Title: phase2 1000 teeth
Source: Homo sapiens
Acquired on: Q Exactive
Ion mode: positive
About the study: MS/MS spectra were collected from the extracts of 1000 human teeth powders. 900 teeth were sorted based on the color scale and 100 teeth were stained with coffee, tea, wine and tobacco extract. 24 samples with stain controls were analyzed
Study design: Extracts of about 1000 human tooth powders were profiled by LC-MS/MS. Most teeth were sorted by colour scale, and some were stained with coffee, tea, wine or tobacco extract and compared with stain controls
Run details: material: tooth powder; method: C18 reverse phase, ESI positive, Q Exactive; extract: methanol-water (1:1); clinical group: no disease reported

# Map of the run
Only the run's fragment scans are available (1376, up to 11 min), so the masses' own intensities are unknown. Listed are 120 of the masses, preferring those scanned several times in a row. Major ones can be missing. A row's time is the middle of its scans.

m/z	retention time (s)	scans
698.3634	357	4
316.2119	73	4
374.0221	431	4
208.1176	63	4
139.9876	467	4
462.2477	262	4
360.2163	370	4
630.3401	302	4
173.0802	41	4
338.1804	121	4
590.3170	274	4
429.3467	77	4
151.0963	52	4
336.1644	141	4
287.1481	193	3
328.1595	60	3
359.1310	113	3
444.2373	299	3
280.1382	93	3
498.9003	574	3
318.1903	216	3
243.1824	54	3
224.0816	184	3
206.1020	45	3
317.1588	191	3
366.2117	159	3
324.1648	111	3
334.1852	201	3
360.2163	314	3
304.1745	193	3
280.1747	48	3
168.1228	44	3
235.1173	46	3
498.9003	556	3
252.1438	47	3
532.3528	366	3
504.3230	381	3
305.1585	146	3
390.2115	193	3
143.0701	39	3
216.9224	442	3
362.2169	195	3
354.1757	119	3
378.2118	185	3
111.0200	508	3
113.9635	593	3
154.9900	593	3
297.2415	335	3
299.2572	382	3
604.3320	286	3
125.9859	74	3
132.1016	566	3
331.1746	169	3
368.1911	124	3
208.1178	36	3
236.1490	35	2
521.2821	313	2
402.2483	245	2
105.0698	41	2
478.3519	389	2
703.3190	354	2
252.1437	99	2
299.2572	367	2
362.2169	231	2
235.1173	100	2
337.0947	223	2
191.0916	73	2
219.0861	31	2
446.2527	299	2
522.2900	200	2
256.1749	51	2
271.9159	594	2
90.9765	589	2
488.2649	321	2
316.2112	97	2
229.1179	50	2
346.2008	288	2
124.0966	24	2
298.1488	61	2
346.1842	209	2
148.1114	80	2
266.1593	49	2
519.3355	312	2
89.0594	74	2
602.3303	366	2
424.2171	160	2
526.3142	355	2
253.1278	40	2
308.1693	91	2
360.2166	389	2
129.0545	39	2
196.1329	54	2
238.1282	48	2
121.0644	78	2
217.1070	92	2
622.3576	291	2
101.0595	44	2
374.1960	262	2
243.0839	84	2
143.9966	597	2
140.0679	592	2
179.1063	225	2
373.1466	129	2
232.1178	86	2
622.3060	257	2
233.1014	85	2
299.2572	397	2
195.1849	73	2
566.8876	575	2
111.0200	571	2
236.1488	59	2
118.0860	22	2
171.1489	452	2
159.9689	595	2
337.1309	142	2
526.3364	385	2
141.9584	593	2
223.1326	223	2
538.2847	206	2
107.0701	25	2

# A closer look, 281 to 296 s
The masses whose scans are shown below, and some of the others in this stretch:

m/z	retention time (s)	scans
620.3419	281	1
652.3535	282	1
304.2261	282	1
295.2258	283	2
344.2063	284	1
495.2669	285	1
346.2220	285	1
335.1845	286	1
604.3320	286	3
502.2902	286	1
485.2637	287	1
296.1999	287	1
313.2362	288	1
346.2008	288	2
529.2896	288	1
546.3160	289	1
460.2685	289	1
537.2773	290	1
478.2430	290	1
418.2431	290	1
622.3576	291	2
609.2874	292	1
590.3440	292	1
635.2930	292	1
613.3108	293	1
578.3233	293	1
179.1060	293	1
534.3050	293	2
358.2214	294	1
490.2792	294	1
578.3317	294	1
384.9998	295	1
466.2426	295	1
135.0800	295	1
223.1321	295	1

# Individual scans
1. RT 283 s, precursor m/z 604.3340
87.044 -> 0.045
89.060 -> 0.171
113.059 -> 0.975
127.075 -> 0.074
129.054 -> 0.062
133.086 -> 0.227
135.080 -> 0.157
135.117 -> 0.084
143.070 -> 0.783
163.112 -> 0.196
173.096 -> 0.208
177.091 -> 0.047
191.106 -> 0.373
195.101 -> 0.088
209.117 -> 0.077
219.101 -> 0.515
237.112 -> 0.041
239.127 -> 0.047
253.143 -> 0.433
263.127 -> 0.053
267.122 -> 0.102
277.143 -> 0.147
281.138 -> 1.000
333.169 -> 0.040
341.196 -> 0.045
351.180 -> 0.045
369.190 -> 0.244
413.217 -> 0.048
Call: Best ion formula, uncertain: C29H50NO12+. (p = 0.59).
Peak assignments:
  m/z 87.044 C4H7O2+
  m/z 89.060 C4H9O2+
  m/z 113.059 C6H9O2+
  m/z 127.075 C7H11O2+
  m/z 129.054 C6H9O3+
  m/z 133.086 C6H13O3+
  m/z 135.080 C9H11O+
  m/z 135.117 C10H15+
  m/z 143.070 C7H11O3+
  m/z 163.112 C11H15O+
  m/z 173.096 C12H13O+
  m/z 177.091 C11H13O2+
  m/z 191.106 C12H15O2+
  m/z 195.101 C11H15O3+
  m/z 209.117 C12H17O3+
  m/z 219.101 C13H15O3+
  m/z 237.112 C13H17O4+
  m/z 239.127 C13H19O4+
  m/z 253.143 C14H21O4+
  m/z 263.127 C15H19O4+
  m/z 267.122 C14H19O5+
  m/z 277.143 C16H21O4+
  m/z 281.138 C15H21O5+
  m/z 341.196 C18H29O6+
  m/z 351.180 C19H27O6+
  m/z 369.190 C19H29O7+
  m/z 413.217 C21H33O8+

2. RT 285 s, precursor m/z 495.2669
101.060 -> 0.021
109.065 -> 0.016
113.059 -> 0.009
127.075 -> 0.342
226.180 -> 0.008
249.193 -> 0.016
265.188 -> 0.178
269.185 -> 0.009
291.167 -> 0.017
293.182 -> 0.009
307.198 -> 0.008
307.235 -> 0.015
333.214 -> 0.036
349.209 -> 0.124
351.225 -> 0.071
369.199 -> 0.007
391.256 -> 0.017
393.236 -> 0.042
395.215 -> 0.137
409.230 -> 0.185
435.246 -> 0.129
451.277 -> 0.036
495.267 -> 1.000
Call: Best ion formula, uncertain: C23H40N2NaO8+. (p = 0.51).
Peak assignments:
  m/z 101.060 C5H9O2+
  m/z 109.065 C7H9O+
  m/z 127.075 C7H11O2+
  m/z 249.193 C13H26N2NaO+
  m/z 265.188 C13H26N2NaO2+
  m/z 291.167 C14H24N2NaO3+
  m/z 307.235 C16H32N2NaO2+
  m/z 333.214 C17H30N2NaO3+
  m/z 349.209 C17H30N2NaO4+
  m/z 351.225 C17H32N2NaO4+
  m/z 391.256 C20H36N2NaO4+
  m/z 393.236 C19H34N2NaO5+
  m/z 395.215 C18H32N2NaO6+
  m/z 409.230 C19H34N2NaO6+
  m/z 435.246 C21H36N2NaO6+
  m/z 451.277 C22H40N2NaO6+
  m/z 495.267 C23H40N2NaO8+ precursor

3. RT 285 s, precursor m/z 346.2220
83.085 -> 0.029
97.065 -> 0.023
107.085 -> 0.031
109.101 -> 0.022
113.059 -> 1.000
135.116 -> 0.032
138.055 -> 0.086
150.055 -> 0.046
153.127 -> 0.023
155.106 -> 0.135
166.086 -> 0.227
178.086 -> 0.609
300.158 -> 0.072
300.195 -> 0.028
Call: Composition C17H32NO6+; not identified further. A better scan would help confirm this. (p = 0.91).
Peak assignments:
  m/z 113.059 C6H9O2+
  m/z 150.055 C8H8NO2+
  m/z 155.106 C9H15O2+
  m/z 166.086 C9H12NO2+
  m/z 178.086 C10H12NO2+

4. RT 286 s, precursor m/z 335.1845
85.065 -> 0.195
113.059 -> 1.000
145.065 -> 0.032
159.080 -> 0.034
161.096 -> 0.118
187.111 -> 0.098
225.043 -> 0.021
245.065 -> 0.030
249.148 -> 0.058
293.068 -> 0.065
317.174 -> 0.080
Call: Composition C19H27O5+; not identified further. (p = 0.98).
Peak assignments:
  m/z 85.065 C5H9O+
  m/z 113.059 C6H9O2+
  m/z 161.096 C11H13O+
  m/z 187.111 C13H15O+
  m/z 249.148 C15H21O3+
  m/z 317.174 C19H25O4+

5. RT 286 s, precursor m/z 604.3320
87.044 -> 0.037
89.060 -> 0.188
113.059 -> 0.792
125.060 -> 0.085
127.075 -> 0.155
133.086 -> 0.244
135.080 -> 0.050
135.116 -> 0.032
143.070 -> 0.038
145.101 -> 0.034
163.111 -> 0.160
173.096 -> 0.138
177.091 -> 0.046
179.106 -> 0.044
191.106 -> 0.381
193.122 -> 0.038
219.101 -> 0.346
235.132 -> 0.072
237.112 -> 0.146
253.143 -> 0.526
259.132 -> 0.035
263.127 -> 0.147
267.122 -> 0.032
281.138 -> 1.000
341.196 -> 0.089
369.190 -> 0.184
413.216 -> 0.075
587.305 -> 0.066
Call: Best ion formula, uncertain: C29H50NO12+. (p = 0.59).
Peak assignments:
  m/z 89.060 C4H9O2+
  m/z 113.059 C6H9O2+
  m/z 125.060 C7H9O2+
  m/z 127.075 C7H11O2+
  m/z 133.086 C6H13O3+
  m/z 135.080 C9H11O+
  m/z 163.111 C11H15O+
  m/z 173.096 C12H13O+
  m/z 177.091 C11H13O2+
  m/z 179.106 C11H15O2+
  m/z 191.106 C12H15O2+
  m/z 219.101 C13H15O3+
  m/z 235.132 C14H19O3+
  m/z 237.112 C13H17O4+
  m/z 253.143 C14H21O4+
  m/z 263.127 C15H19O4+
  m/z 281.138 C15H21O5+
  m/z 341.196 C18H29O6+
  m/z 369.190 C19H29O7+
  m/z 413.216 C21H33O8+
  m/z 587.305 C29H47O12+

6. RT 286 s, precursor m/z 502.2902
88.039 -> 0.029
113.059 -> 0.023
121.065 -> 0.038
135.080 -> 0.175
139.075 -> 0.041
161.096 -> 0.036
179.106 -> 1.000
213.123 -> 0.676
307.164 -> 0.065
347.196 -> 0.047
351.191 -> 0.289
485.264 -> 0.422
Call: Composition C27H40N3O6+; not identified further. (p = 0.94). Likely class: Benzene and substituted derivatives.
Peak assignments:
  m/z 135.080 C9H11O+
  m/z 139.075 C8H11O2+
  m/z 179.106 C11H15O2+
  m/z 213.123 C10H17N2O3+
  m/z 307.164 C16H23N2O4+
  m/z 347.196 C19H27N2O4+
  m/z 351.191 C18H27N2O5+
  m/z 485.264 C27H37N2O6+

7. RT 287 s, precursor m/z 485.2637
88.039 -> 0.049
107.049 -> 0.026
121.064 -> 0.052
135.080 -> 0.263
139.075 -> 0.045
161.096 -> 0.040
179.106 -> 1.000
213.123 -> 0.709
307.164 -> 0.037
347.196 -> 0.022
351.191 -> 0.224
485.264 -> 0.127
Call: Composition C27H37N2O6+; not identified further. (p = 0.96).
Peak assignments:
  m/z 88.039 C3H6NO2+
  m/z 121.064 C8H9O+
  m/z 135.080 C9H11O+
  m/z 139.075 C8H11O2+
  m/z 161.096 C11H13O+
  m/z 179.106 C11H15O2+
  m/z 213.123 C10H17N2O3+
  m/z 351.191 C18H27N2O5+
  m/z 485.264 C27H37N2O6+ precursor

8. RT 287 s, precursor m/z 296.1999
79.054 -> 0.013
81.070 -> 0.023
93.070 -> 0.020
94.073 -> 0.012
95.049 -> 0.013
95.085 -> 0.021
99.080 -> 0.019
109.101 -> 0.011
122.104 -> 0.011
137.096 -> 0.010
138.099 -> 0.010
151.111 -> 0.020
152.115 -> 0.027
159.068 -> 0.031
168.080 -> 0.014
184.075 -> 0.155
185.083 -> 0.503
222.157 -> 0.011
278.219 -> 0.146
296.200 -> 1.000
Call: Ranked ion formulas (unconfirmed): C20H26NO+, score 0.63. Top candidate: [M+H]+ of C20H25NO. If C20H26NO+: fragment formulas: 184.075 C12H10NO+, 151.111 C10H15O+, 95.085 C7H11+, 81.070 C6H9+.

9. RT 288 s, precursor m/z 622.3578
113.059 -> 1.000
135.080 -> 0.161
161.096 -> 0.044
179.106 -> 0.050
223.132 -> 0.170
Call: Best ion formula, uncertain: C33H52NO10+. (p = 0.65).
Peak assignments:
  m/z 113.059 C6H9O2+
  m/z 135.080 C9H11O+
  m/z 161.096 C11H13O+
  m/z 179.106 C11H15O2+
  m/z 223.132 C13H19O3+
Candidates for C33H48O10 [M+NH4]+, with the chance of each:
  C=C(C)C(=O)OCCOCCOCCOc1ccc(C(C)(C)c2ccc(OCCOCCOCCOCCO)cc2)cc1 (in silico): 15%
  none of these: 85%

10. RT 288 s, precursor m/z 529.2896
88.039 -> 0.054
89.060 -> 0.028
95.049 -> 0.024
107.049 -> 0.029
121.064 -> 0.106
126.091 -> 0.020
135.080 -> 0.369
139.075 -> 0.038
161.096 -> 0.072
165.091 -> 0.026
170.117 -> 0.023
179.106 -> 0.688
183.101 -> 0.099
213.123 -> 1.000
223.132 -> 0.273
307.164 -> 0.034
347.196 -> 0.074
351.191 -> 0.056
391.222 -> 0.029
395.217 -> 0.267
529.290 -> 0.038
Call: Ion C29H41N2O7+, likely [M+H]+ of C29H40N2O7; structure open. (p = 0.83).
Peak assignments:
  m/z 88.039 C3H6NO2+
  m/z 121.064 C8H9O+
  m/z 135.080 C9H11O+
  m/z 161.096 C11H13O+
  m/z 179.106 C11H15O2+
  m/z 183.101 C10H15O3+
  m/z 213.123 C10H17N2O3+
  m/z 223.132 C13H19O3+
  m/z 347.196 C19H27N2O4+
  m/z 351.191 C18H27N2O5+
  m/z 395.217 C20H31N2O6+
  m/z 529.290 C29H41N2O7+ precursor

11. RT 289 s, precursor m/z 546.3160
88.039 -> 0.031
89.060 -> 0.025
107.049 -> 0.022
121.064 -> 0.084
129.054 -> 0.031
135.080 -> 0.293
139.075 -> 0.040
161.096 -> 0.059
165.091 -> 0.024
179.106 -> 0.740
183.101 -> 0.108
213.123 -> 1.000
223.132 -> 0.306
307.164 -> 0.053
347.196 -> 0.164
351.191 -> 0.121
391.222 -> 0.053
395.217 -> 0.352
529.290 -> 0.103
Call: Elutes with scan 10, and together they fit one molecule, C29H40N2O7, as [M+H]+ there and [M+NH4]+ here. That would make the ion C29H44N3O7+.
Peak assignments:
  m/z 121.064 C8H9O+
  m/z 135.080 C9H11O+
  m/z 139.075 C8H11O2+
  m/z 161.096 C11H13O+
  m/z 179.106 C11H15O2+
  m/z 183.101 C10H15O3+
  m/z 213.123 C10H17N2O3+
  m/z 223.132 C13H19O3+
  m/z 307.164 C16H23N2O4+
  m/z 347.196 C19H27N2O4+
  m/z 351.191 C18H27N2O5+
  m/z 391.222 C21H31N2O5+
  m/z 395.217 C20H31N2O6+
  m/z 529.290 C29H41N2O7+

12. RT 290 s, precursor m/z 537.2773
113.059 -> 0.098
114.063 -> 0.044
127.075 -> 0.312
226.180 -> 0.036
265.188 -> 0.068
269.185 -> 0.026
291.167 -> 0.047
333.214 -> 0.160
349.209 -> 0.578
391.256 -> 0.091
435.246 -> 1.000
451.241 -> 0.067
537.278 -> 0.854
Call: Ion C25H42N2NaO9+, likely [M+Na]+ of C25H42N2O9; structure open. (p = 0.86). Likely class: Carboxylic acids and derivatives. A better scan would help confirm this.
Peak assignments:
  m/z 113.059 C6H9O2+
  m/z 127.075 C7H11O2+
  m/z 265.188 C13H26N2NaO2+
  m/z 291.167 C14H24N2NaO3+
  m/z 333.214 C17H30N2NaO3+
  m/z 349.209 C17H30N2NaO4+
  m/z 391.256 C20H36N2NaO4+
  m/z 435.246 C21H36N2NaO6+
  m/z 451.241 C21H36N2NaO7+
  m/z 537.278 C25H42N2NaO9+ precursor

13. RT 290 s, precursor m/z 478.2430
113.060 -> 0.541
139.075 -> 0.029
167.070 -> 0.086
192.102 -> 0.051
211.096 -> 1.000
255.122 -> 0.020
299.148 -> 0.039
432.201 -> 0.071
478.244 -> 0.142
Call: Ranked ion formulas (unconfirmed): C25H36NO8+, score 0.87. Top candidate: [M+NH4]+ of C25H32O8. If C25H36NO8+: assigned product ions: 432.201 C23H30NO7+, 211.096 C11H15O4+, 192.102 C11H14NO2+, 167.070 C9H11O3+, 113.060 C6H9O2+.

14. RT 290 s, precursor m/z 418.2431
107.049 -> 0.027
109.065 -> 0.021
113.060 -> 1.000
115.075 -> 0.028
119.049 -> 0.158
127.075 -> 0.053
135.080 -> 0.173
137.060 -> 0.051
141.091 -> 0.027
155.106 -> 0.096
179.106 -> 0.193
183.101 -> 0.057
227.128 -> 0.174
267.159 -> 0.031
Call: Best ion formula, uncertain: C20H36NO8+. (p = 0.51).
Peak assignments:
  m/z 113.060 C6H9O2+
  m/z 119.049 C8H7O+
  m/z 127.075 C7H11O2+
  m/z 135.080 C9H11O+
  m/z 137.060 C8H9O2+
  m/z 155.106 C9H15O2+
  m/z 179.106 C11H15O2+
  m/z 183.101 C10H15O3+
  m/z 227.128 C12H19O4+

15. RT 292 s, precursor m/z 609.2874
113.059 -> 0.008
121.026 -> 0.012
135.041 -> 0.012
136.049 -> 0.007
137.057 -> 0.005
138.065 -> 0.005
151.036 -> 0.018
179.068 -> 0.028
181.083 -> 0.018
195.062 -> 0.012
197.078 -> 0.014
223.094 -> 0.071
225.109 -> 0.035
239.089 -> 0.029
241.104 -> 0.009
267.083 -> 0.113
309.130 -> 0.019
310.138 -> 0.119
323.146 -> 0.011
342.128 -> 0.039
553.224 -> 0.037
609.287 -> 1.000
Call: Neutral losses: C4H8 to 553.224. Fragments with one fitting formula: 113.059 C6H9O2+. Ranked ion formulas (unconfirmed): C29H46NaO12+, score 0.26.

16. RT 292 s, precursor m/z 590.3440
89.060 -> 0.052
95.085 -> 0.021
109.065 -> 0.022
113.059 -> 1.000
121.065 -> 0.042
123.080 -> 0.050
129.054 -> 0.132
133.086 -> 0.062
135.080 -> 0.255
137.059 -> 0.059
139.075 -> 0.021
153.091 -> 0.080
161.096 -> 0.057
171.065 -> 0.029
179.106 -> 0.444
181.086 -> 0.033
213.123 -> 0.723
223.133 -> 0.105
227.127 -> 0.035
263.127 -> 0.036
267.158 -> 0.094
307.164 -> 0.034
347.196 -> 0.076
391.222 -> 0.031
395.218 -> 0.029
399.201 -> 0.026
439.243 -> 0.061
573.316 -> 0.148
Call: Fragments with one fitting formula: 135.080 C9H11O+, 133.086 C6H13O3+, 129.054 C6H9O3+, 113.059 C6H9O2+, 89.060 C4H9O2+. Ranked ion formulas (unconfirmed): C31H48N3O8+, score 0.19.

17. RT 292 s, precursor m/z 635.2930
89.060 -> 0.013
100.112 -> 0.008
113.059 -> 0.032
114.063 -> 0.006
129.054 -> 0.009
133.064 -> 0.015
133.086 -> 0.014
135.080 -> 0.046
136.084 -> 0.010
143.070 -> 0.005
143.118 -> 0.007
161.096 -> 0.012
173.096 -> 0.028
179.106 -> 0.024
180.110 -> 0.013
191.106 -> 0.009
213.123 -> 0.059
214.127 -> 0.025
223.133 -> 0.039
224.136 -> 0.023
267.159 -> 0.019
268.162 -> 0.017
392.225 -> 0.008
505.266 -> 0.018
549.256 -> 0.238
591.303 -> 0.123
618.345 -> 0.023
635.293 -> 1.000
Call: Neutral losses: CO2 to 591.303. Fragments with one fitting formula: 135.080 C9H11O+, 133.086 C6H13O3+, 113.059 C6H9O2+, 89.060 C4H9O2+.

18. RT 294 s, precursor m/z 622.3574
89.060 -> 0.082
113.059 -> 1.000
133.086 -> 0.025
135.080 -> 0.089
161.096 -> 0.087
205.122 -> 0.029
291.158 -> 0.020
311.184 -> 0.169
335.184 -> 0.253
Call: Ion C33H52NO10+, likely [M+NH4]+ of C33H48O10; structure open. (p = 0.88). Likely class: Benzene and substituted derivatives.
Peak assignments:
  m/z 89.060 C4H9O2+
  m/z 113.059 C6H9O2+
  m/z 135.080 C9H11O+
  m/z 161.096 C11H13O+
  m/z 311.184 C17H27O5+
  m/z 335.184 C19H27O5+
Candidates for C33H48O10 [M+NH4]+, with the chance of each:
  C=C(C)C(=O)OCCOCCOc1ccc(C(C)(C)c2ccc(OCCOCCOCCOCCOCCO)cc2)cc1 (in silico): 15%
  C=C(C)C(=O)OCCOCCOCCOc1ccc(C(C)(C)c2ccc(OCCOCCOCCOCCO)cc2)cc1 (in silico): 5%
  none of these: 80%

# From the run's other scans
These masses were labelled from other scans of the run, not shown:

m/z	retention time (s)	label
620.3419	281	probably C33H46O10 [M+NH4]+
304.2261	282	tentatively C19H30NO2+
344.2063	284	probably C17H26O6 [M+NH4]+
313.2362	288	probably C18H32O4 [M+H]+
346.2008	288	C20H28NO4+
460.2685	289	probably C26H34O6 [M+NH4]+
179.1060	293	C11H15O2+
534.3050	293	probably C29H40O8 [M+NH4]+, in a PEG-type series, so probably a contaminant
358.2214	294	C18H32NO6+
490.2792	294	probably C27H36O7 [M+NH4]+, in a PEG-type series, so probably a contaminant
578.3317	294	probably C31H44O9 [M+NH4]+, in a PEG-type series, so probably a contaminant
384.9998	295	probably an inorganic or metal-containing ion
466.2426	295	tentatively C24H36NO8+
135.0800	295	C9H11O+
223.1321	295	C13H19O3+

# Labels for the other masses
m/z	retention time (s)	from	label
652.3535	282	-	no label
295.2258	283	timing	probably [M+H-H2O]+ of the molecule that gives 313.2362 (C18H32O4)
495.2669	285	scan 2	tentatively C23H40N2NaO8+
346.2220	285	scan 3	probably C17H32NO6+
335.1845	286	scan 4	C19H27O5+
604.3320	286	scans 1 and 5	tentatively C29H50NO12+
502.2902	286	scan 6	C27H40N3O6+
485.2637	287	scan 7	C27H37N2O6+
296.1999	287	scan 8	no label
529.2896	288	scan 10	probably C29H40N2O7 [M+H]+
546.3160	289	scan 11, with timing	probably [M+NH4]+ of the molecule that gives 529.2896 (C29H40N2O7)
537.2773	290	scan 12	probably C25H42N2O9 [M+Na]+
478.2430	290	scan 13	no label
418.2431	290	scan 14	tentatively C20H36NO8+
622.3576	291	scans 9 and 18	probably C33H48O10 [M+NH4]+, in a PEG-type series, so probably a contaminant
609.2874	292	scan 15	no label
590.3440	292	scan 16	no label
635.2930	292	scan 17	no label
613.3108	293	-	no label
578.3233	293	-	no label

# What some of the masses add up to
- At 288 s, 2 masses probably come from one molecule, C18H32O4: 313.2362 [M+H]+ and 295.2258 [M+H-H2O]+.
- At 288 s, 2 masses probably come from one molecule, C29H40N2O7: 529.2896 [M+H]+ and 546.3160 [M+NH4]+.